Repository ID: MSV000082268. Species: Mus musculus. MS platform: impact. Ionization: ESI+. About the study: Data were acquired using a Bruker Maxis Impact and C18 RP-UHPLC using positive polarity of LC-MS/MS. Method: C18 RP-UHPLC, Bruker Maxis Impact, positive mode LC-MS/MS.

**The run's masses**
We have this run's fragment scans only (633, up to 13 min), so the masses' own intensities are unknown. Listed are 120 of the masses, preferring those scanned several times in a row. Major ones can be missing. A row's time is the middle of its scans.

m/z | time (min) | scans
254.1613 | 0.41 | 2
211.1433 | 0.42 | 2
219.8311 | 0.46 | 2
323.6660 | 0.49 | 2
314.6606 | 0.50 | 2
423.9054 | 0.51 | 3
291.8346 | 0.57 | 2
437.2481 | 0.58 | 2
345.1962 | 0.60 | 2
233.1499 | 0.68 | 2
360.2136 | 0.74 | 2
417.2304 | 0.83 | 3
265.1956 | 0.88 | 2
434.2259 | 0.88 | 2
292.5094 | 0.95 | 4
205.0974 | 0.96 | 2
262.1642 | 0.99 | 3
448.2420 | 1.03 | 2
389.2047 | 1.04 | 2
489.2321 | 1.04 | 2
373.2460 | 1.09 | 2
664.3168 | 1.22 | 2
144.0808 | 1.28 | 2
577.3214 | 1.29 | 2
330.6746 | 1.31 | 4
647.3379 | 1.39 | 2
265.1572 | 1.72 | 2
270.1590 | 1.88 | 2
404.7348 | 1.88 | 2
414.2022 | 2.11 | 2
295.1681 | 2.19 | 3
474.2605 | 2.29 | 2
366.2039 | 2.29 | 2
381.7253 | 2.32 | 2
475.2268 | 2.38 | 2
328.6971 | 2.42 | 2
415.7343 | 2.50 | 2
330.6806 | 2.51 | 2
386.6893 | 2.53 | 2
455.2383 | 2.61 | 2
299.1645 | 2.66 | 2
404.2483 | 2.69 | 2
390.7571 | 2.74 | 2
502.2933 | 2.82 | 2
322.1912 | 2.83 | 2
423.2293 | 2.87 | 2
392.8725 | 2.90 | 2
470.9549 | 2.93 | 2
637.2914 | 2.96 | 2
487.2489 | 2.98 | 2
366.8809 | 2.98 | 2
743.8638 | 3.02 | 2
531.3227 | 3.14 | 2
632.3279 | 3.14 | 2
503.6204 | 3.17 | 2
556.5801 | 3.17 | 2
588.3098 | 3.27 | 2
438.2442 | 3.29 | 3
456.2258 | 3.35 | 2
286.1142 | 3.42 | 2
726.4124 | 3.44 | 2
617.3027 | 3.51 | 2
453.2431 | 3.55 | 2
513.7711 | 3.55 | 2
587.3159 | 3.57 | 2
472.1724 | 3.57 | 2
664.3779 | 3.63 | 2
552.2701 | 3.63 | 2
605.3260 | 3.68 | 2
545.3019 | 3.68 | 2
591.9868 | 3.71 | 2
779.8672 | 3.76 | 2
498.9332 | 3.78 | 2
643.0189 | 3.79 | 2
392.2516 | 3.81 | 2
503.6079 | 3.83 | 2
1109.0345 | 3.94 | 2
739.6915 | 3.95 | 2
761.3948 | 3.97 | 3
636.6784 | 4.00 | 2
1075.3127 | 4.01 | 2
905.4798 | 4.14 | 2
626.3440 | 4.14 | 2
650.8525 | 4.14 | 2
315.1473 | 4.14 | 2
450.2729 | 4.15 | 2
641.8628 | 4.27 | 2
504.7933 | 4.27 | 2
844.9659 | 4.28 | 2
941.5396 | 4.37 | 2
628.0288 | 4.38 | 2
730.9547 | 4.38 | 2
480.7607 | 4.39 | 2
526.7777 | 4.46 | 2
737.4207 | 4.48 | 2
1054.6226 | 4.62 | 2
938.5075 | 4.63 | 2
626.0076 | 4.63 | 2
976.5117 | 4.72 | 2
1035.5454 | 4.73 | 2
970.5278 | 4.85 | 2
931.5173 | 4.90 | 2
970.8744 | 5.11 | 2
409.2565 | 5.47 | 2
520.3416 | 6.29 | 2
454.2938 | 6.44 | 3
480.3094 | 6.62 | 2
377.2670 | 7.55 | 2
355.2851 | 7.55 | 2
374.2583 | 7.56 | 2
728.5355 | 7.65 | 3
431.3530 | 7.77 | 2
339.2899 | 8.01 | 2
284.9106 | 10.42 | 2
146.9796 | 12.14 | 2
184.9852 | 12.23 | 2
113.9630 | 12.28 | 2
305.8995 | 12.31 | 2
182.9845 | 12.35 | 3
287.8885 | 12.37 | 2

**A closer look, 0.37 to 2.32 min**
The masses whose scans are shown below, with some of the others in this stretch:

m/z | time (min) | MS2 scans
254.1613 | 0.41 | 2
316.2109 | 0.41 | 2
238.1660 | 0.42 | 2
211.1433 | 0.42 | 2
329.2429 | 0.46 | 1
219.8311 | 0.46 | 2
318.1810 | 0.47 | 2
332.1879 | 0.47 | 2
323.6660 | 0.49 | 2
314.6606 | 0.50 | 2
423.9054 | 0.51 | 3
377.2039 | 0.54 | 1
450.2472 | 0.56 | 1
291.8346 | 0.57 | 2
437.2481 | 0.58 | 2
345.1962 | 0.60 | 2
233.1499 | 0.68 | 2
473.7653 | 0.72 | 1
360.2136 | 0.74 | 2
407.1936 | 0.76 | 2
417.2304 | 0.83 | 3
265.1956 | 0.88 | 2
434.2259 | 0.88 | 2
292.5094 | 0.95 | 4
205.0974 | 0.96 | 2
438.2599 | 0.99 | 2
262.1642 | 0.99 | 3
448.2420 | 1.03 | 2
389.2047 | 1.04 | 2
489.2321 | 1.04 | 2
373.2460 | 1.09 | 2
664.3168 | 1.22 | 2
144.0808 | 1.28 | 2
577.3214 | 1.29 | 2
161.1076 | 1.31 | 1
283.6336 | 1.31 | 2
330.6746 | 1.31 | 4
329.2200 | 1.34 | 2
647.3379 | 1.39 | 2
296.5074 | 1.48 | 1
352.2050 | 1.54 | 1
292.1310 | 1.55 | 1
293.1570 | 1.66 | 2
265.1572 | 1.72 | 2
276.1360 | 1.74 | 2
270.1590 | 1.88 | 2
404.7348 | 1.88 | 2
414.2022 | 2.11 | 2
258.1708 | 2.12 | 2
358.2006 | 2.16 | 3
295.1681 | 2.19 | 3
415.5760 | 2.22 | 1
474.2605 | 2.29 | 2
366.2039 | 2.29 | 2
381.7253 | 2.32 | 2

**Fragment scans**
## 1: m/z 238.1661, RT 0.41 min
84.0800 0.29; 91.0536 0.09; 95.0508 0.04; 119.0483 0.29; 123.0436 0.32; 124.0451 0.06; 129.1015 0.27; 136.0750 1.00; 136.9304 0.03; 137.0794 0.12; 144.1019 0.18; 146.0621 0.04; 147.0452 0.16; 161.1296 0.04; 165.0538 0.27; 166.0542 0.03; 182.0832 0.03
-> Fragments with one fitting formula: 129.1015 C6H13N2O+.

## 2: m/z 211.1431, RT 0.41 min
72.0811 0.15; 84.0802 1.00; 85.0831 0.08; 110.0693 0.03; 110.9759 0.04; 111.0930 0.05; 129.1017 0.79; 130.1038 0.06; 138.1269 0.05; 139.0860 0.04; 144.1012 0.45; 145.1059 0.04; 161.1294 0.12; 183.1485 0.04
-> Tentative composition C11H19N2O2+. (p = 0.68)

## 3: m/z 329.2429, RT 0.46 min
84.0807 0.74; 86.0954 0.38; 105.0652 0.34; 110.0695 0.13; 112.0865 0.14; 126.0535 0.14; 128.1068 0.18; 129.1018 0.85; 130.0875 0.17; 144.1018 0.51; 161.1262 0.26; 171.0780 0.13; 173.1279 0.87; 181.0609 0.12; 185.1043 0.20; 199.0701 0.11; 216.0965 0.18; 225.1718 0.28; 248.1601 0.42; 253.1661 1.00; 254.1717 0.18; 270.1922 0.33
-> Fragments with one fitting formula: 173.1279 C8H17N2O2+, 144.1018 C7H14NO2+, 129.1018 C6H13N2O+, 86.0954 C5H12N+, 84.0807 C5H10N+.

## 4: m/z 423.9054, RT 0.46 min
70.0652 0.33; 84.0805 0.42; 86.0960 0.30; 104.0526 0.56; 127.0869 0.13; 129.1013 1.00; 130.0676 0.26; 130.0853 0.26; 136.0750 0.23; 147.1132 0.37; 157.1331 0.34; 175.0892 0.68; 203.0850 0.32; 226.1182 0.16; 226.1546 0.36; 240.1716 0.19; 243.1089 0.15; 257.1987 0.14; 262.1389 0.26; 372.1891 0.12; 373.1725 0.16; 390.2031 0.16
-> Fragments with one fitting formula: 157.1331 C8H17N2O+, 136.0750 C8H10NO+, 86.0960 C5H12N+, 84.0805 C5H10N+, 70.0652 C4H8N+.

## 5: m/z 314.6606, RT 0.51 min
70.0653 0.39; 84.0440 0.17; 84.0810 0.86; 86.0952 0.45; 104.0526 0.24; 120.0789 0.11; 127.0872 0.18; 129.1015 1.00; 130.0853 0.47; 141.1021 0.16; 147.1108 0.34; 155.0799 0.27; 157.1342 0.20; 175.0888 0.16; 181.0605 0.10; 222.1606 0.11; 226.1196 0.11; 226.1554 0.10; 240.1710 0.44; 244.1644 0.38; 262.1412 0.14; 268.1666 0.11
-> Fragments with one fitting formula: 84.0810 C5H10N+, 84.0440 C4H6NO+, 70.0653 C4H8N+.

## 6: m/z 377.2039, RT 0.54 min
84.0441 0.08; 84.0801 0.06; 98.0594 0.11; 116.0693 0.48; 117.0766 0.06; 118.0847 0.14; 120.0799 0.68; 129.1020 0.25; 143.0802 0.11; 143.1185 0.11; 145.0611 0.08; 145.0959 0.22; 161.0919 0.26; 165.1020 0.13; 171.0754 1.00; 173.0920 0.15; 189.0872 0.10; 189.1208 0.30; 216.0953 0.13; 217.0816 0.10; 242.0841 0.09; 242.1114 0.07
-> Likely formula C15H28N4O7 ([M+H]+, ion C15H29N4O7+). This scan alone may not settle the call. (p = 0.90).
Chance of each structure for C15H28N4O7 [M+H]+:
  CC(NC(=O)C(NC(=O)C(N)CO)C(C)O)C(=O)NC(C(=O)O)C(C)C (in silico) (0.16)
  none of these (0.84)

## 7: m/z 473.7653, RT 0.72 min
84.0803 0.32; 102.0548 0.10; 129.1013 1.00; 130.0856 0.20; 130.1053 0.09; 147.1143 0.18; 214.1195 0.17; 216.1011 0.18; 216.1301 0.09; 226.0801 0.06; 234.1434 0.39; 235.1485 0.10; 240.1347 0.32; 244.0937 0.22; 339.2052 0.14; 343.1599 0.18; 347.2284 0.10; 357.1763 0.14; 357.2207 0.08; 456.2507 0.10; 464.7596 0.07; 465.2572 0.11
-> Fragments with one fitting formula: 130.0856 C6H12NO2+, 102.0548 C4H8NO2+, 84.0803 C5H10N+.

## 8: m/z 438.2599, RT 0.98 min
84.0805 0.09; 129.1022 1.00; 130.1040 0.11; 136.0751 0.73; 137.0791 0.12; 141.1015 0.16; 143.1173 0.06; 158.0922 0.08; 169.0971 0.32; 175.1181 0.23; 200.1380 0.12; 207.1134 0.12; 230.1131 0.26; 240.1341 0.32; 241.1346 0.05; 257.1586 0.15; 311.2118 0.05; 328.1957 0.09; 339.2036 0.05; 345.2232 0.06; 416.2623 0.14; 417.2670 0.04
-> Fragments with one fitting formula: 143.1173 C7H15N2O+, 141.1015 C7H13N2O+, 136.0751 C8H10NO+, 129.1022 C6H13N2O+, 84.0805 C5H10N+.

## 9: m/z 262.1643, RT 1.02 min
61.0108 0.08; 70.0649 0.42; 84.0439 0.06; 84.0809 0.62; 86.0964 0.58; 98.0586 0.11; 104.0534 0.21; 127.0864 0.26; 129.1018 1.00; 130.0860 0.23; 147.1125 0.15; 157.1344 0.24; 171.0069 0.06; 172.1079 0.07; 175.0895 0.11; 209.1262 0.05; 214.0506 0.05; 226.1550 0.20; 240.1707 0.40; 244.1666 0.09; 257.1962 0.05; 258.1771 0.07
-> Fragments with one fitting formula: 129.1018 C6H13N2O+, 127.0864 C6H11N2O+, 86.0964 C5H12N+, 84.0809 C5H10N+, 70.0649 C4H8N+.

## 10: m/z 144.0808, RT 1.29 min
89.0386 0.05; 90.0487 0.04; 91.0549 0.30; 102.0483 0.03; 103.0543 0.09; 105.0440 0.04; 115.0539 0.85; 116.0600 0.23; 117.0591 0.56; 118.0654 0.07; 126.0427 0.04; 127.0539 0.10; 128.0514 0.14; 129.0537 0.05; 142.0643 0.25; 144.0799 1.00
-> Ion formula C10H10N+; adduct and structure open.

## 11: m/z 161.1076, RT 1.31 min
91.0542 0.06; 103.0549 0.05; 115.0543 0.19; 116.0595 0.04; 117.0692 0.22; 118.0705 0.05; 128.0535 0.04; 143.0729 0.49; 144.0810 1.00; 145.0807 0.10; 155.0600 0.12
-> [M+H]+ of C10H12N2, probably Tryptamine, NCCc1c[nH]c2ccccc12. (p = 0.83). Likely class: Indoles and derivatives.
Chance of each structure for C10H12N2 [M+H]+:
  Tryptamine, NCCc1c[nH]c2ccccc12 (0.83)
  none of these (0.17)

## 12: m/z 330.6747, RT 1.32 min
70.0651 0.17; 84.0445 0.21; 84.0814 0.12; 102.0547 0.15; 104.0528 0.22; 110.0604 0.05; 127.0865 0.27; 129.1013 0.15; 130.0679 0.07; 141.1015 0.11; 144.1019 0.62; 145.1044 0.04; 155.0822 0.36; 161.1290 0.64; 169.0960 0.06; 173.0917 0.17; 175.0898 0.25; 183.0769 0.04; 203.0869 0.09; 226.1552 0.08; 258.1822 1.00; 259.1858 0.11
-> Fragments with one fitting formula: 127.0865 C6H11N2O+, 102.0547 C4H8NO2+, 84.0445 C4H6NO+, 70.0651 C4H8N+.

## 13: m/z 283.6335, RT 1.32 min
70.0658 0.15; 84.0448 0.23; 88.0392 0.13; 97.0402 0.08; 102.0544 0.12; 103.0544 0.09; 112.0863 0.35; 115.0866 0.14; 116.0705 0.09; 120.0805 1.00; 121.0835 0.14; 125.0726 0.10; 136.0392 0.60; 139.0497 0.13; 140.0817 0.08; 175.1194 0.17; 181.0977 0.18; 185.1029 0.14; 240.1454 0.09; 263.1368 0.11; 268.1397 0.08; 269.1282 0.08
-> Not annotated.

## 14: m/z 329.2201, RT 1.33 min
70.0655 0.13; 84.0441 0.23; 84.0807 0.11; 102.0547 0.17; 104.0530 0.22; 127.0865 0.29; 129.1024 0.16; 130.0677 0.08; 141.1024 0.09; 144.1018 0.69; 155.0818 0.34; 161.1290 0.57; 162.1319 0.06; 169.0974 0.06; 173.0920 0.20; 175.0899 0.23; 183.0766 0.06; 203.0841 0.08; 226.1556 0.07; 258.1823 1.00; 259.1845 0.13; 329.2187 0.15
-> Likely formula C15H28N4O4 ([M+H]+, ion C15H29N4O4+). (p = 0.85).
Chance of each structure for C15H28N4O4 [M+H]+:
  COC(=O)C(CCCCN)NC(=O)C1CCCN1C(=O)C(C)N (in silico) (0.21)
  none of these (0.79)

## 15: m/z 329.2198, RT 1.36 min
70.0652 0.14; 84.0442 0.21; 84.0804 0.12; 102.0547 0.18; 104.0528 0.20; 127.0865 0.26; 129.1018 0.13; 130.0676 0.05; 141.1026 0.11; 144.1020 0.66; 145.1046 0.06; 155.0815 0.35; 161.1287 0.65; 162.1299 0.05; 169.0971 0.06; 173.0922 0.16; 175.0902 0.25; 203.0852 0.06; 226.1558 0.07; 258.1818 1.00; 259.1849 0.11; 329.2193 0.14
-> Likely formula C15H28N4O4 ([M+H]+, ion C15H29N4O4+). (p = 0.85).
Chance of each structure for C15H28N4O4 [M+H]+:
  COC(=O)C(CCCCN)NC(=O)C1CCCN1C(=O)C(C)N (in silico) (0.21)
  none of these (0.79)

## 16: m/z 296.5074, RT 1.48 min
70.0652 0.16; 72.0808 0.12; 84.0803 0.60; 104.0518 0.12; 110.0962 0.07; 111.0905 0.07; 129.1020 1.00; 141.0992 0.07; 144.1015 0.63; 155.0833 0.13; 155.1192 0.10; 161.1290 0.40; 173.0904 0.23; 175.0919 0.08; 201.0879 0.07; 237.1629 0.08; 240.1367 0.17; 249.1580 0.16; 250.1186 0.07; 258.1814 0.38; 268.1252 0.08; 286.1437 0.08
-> Fragments with one fitting formula: 84.0803 C5H10N+, 72.0808 C4H10N+, 70.0652 C4H8N+.

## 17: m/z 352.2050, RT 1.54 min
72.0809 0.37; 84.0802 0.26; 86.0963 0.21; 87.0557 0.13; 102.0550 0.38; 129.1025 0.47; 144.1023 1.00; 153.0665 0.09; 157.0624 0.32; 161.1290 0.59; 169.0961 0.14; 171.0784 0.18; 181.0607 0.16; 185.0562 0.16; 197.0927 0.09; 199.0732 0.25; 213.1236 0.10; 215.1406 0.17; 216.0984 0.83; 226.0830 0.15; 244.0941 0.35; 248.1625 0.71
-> Fragments with one fitting formula: 102.0550 C4H8NO2+, 86.0963 C5H12N+, 84.0802 C5H10N+, 72.0809 C4H10N+.

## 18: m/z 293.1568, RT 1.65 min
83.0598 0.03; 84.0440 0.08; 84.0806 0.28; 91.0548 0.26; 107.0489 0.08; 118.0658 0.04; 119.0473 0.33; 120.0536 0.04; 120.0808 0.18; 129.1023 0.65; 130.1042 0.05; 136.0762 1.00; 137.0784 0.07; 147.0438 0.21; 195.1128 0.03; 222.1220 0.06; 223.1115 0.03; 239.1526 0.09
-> Fragments with one fitting formula: 129.1023 C6H13N2O+, 120.0808 C8H10N+, 107.0489 C7H7O+, 84.0806 C5H10N+, 84.0440 C4H6NO+.

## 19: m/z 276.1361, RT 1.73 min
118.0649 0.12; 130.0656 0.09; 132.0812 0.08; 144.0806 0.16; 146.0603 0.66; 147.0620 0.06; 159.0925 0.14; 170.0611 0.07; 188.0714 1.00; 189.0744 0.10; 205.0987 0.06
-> Fragments with one fitting formula: 144.0806 C10H10N+, 118.0649 C8H8N+.

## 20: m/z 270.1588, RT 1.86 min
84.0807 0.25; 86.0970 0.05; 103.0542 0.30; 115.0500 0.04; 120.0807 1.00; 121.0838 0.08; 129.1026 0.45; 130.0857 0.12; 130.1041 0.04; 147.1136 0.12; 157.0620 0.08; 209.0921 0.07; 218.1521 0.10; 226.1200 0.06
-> Fragments with one fitting formula: 120.0807 C8H10N+, 103.0542 C8H7+, 84.0807 C5H10N+.

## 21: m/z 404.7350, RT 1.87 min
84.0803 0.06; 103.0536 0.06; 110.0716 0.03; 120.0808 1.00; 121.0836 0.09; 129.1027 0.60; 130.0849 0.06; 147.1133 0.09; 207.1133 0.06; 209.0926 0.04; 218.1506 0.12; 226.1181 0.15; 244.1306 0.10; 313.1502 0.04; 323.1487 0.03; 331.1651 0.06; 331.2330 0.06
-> Fragments with one fitting formula: 120.0808 C8H10N+, 103.0536 C8H7+, 84.0803 C5H10N+.

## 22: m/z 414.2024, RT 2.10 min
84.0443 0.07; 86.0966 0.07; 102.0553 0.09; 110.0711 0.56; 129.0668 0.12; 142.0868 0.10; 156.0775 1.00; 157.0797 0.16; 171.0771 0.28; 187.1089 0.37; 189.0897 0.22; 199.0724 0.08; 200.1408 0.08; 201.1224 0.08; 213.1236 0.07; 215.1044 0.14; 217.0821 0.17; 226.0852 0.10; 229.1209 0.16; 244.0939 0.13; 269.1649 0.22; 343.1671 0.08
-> Fragments with one fitting formula: 102.0553 C4H8NO2+, 86.0966 C5H12N+, 84.0443 C4H6NO+.

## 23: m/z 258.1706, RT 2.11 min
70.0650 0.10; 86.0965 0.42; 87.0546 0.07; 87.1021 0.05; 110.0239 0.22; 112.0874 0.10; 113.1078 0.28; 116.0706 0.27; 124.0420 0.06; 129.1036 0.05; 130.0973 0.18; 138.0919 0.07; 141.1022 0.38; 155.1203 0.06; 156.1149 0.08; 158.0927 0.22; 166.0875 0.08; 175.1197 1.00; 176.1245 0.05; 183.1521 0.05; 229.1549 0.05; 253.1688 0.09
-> Tentative composition C13H24NO4+. The call may need more than this one scan. (p = 0.64).
Chance of each structure for C13H23NO4 [M+H]+:
  4-oxo-4-(2,2,6,6-tetramethylpiperidin-4-yl)oxybutanoic acid, CC1(C)CC(OC(=O)CCC(=O)O)CC(C)(C)N1 (0.22)
  none of these (0.78)

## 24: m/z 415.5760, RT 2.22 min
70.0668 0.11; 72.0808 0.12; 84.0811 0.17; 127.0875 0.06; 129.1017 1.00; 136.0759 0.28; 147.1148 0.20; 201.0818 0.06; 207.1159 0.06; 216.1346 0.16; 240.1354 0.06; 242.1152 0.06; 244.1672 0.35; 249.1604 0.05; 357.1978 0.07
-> Fragments with one fitting formula: 129.1017 C6H13N2O+, 84.0811 C5H10N+, 72.0808 C4H10N+.

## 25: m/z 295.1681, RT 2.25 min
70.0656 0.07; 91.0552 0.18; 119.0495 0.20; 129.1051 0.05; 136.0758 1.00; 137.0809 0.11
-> Tentative composition C20H23O2+. Possibly formed in the source. Some main peaks are unassigned, so the spectrum may be mixed.

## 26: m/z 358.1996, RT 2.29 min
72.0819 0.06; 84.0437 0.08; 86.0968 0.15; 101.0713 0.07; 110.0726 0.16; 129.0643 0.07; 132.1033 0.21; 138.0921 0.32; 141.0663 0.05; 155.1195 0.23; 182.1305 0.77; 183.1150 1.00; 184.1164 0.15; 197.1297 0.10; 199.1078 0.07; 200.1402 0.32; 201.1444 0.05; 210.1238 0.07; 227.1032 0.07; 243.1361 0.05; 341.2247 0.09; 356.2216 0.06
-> Precursor loses C8H13NO5 to 155.1195. Fragments with one fitting formula: 84.0437 C4H6NO+.

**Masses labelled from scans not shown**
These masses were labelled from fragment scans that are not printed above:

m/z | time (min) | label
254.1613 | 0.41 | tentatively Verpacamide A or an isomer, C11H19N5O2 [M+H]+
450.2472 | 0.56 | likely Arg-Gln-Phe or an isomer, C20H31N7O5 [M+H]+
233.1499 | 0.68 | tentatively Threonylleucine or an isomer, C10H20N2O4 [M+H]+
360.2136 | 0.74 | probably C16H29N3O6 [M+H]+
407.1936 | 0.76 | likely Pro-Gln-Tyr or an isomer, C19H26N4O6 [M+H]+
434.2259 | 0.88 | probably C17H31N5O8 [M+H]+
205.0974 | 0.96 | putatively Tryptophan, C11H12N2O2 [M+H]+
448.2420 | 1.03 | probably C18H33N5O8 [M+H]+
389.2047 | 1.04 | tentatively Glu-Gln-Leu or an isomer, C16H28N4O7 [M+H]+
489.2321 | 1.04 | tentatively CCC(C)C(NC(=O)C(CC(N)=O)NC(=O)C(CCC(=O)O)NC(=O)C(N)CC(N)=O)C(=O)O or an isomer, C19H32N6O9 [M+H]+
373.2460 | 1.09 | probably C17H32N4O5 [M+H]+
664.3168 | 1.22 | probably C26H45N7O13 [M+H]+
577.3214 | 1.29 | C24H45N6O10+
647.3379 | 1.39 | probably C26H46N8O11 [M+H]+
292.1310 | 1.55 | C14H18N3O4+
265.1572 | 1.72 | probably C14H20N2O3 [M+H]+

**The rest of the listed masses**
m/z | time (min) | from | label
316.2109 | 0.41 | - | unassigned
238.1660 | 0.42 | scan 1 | unassigned
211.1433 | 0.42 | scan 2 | tentatively C11H19N2O2+
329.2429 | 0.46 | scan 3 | unassigned
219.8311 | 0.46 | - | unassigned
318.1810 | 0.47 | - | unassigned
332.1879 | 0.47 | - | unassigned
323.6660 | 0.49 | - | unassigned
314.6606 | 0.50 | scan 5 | unassigned
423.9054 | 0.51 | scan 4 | unassigned
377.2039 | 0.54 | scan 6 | probably C15H28N4O7 [M+H]+
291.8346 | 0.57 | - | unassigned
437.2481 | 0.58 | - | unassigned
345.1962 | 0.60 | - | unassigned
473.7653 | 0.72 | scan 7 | unassigned
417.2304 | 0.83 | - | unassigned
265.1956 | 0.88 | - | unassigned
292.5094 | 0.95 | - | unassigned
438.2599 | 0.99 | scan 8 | unassigned
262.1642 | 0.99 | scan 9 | unassigned
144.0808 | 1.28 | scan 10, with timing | probably [M+H-NH3]+ of the molecule that gives 161.1076 (likely Tryptamine)
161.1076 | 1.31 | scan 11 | likely Tryptamine, C10H12N2 [M+H]+
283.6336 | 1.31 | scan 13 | unassigned
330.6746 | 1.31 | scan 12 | unassigned
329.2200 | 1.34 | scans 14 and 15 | probably C15H28N4O4 [M+H]+
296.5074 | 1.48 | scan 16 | unassigned
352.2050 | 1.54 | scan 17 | unassigned
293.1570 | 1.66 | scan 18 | unassigned
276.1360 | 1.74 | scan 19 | unassigned
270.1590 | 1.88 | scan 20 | unassigned
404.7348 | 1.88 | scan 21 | unassigned
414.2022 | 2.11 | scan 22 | unassigned
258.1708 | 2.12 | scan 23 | tentatively C13H24NO4+
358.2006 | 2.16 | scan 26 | unassigned
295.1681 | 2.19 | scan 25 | tentatively C20H23O2+ (the spectrum may be mixed)
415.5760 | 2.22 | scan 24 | unassigned
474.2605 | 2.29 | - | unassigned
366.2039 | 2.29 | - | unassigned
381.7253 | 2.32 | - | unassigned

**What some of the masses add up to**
- At 1.31 min, 2 masses probably come from one molecule, likely Tryptamine (C10H12N2): 161.1076 [M+H]+ and 144.0808 [M+H-NH3]+.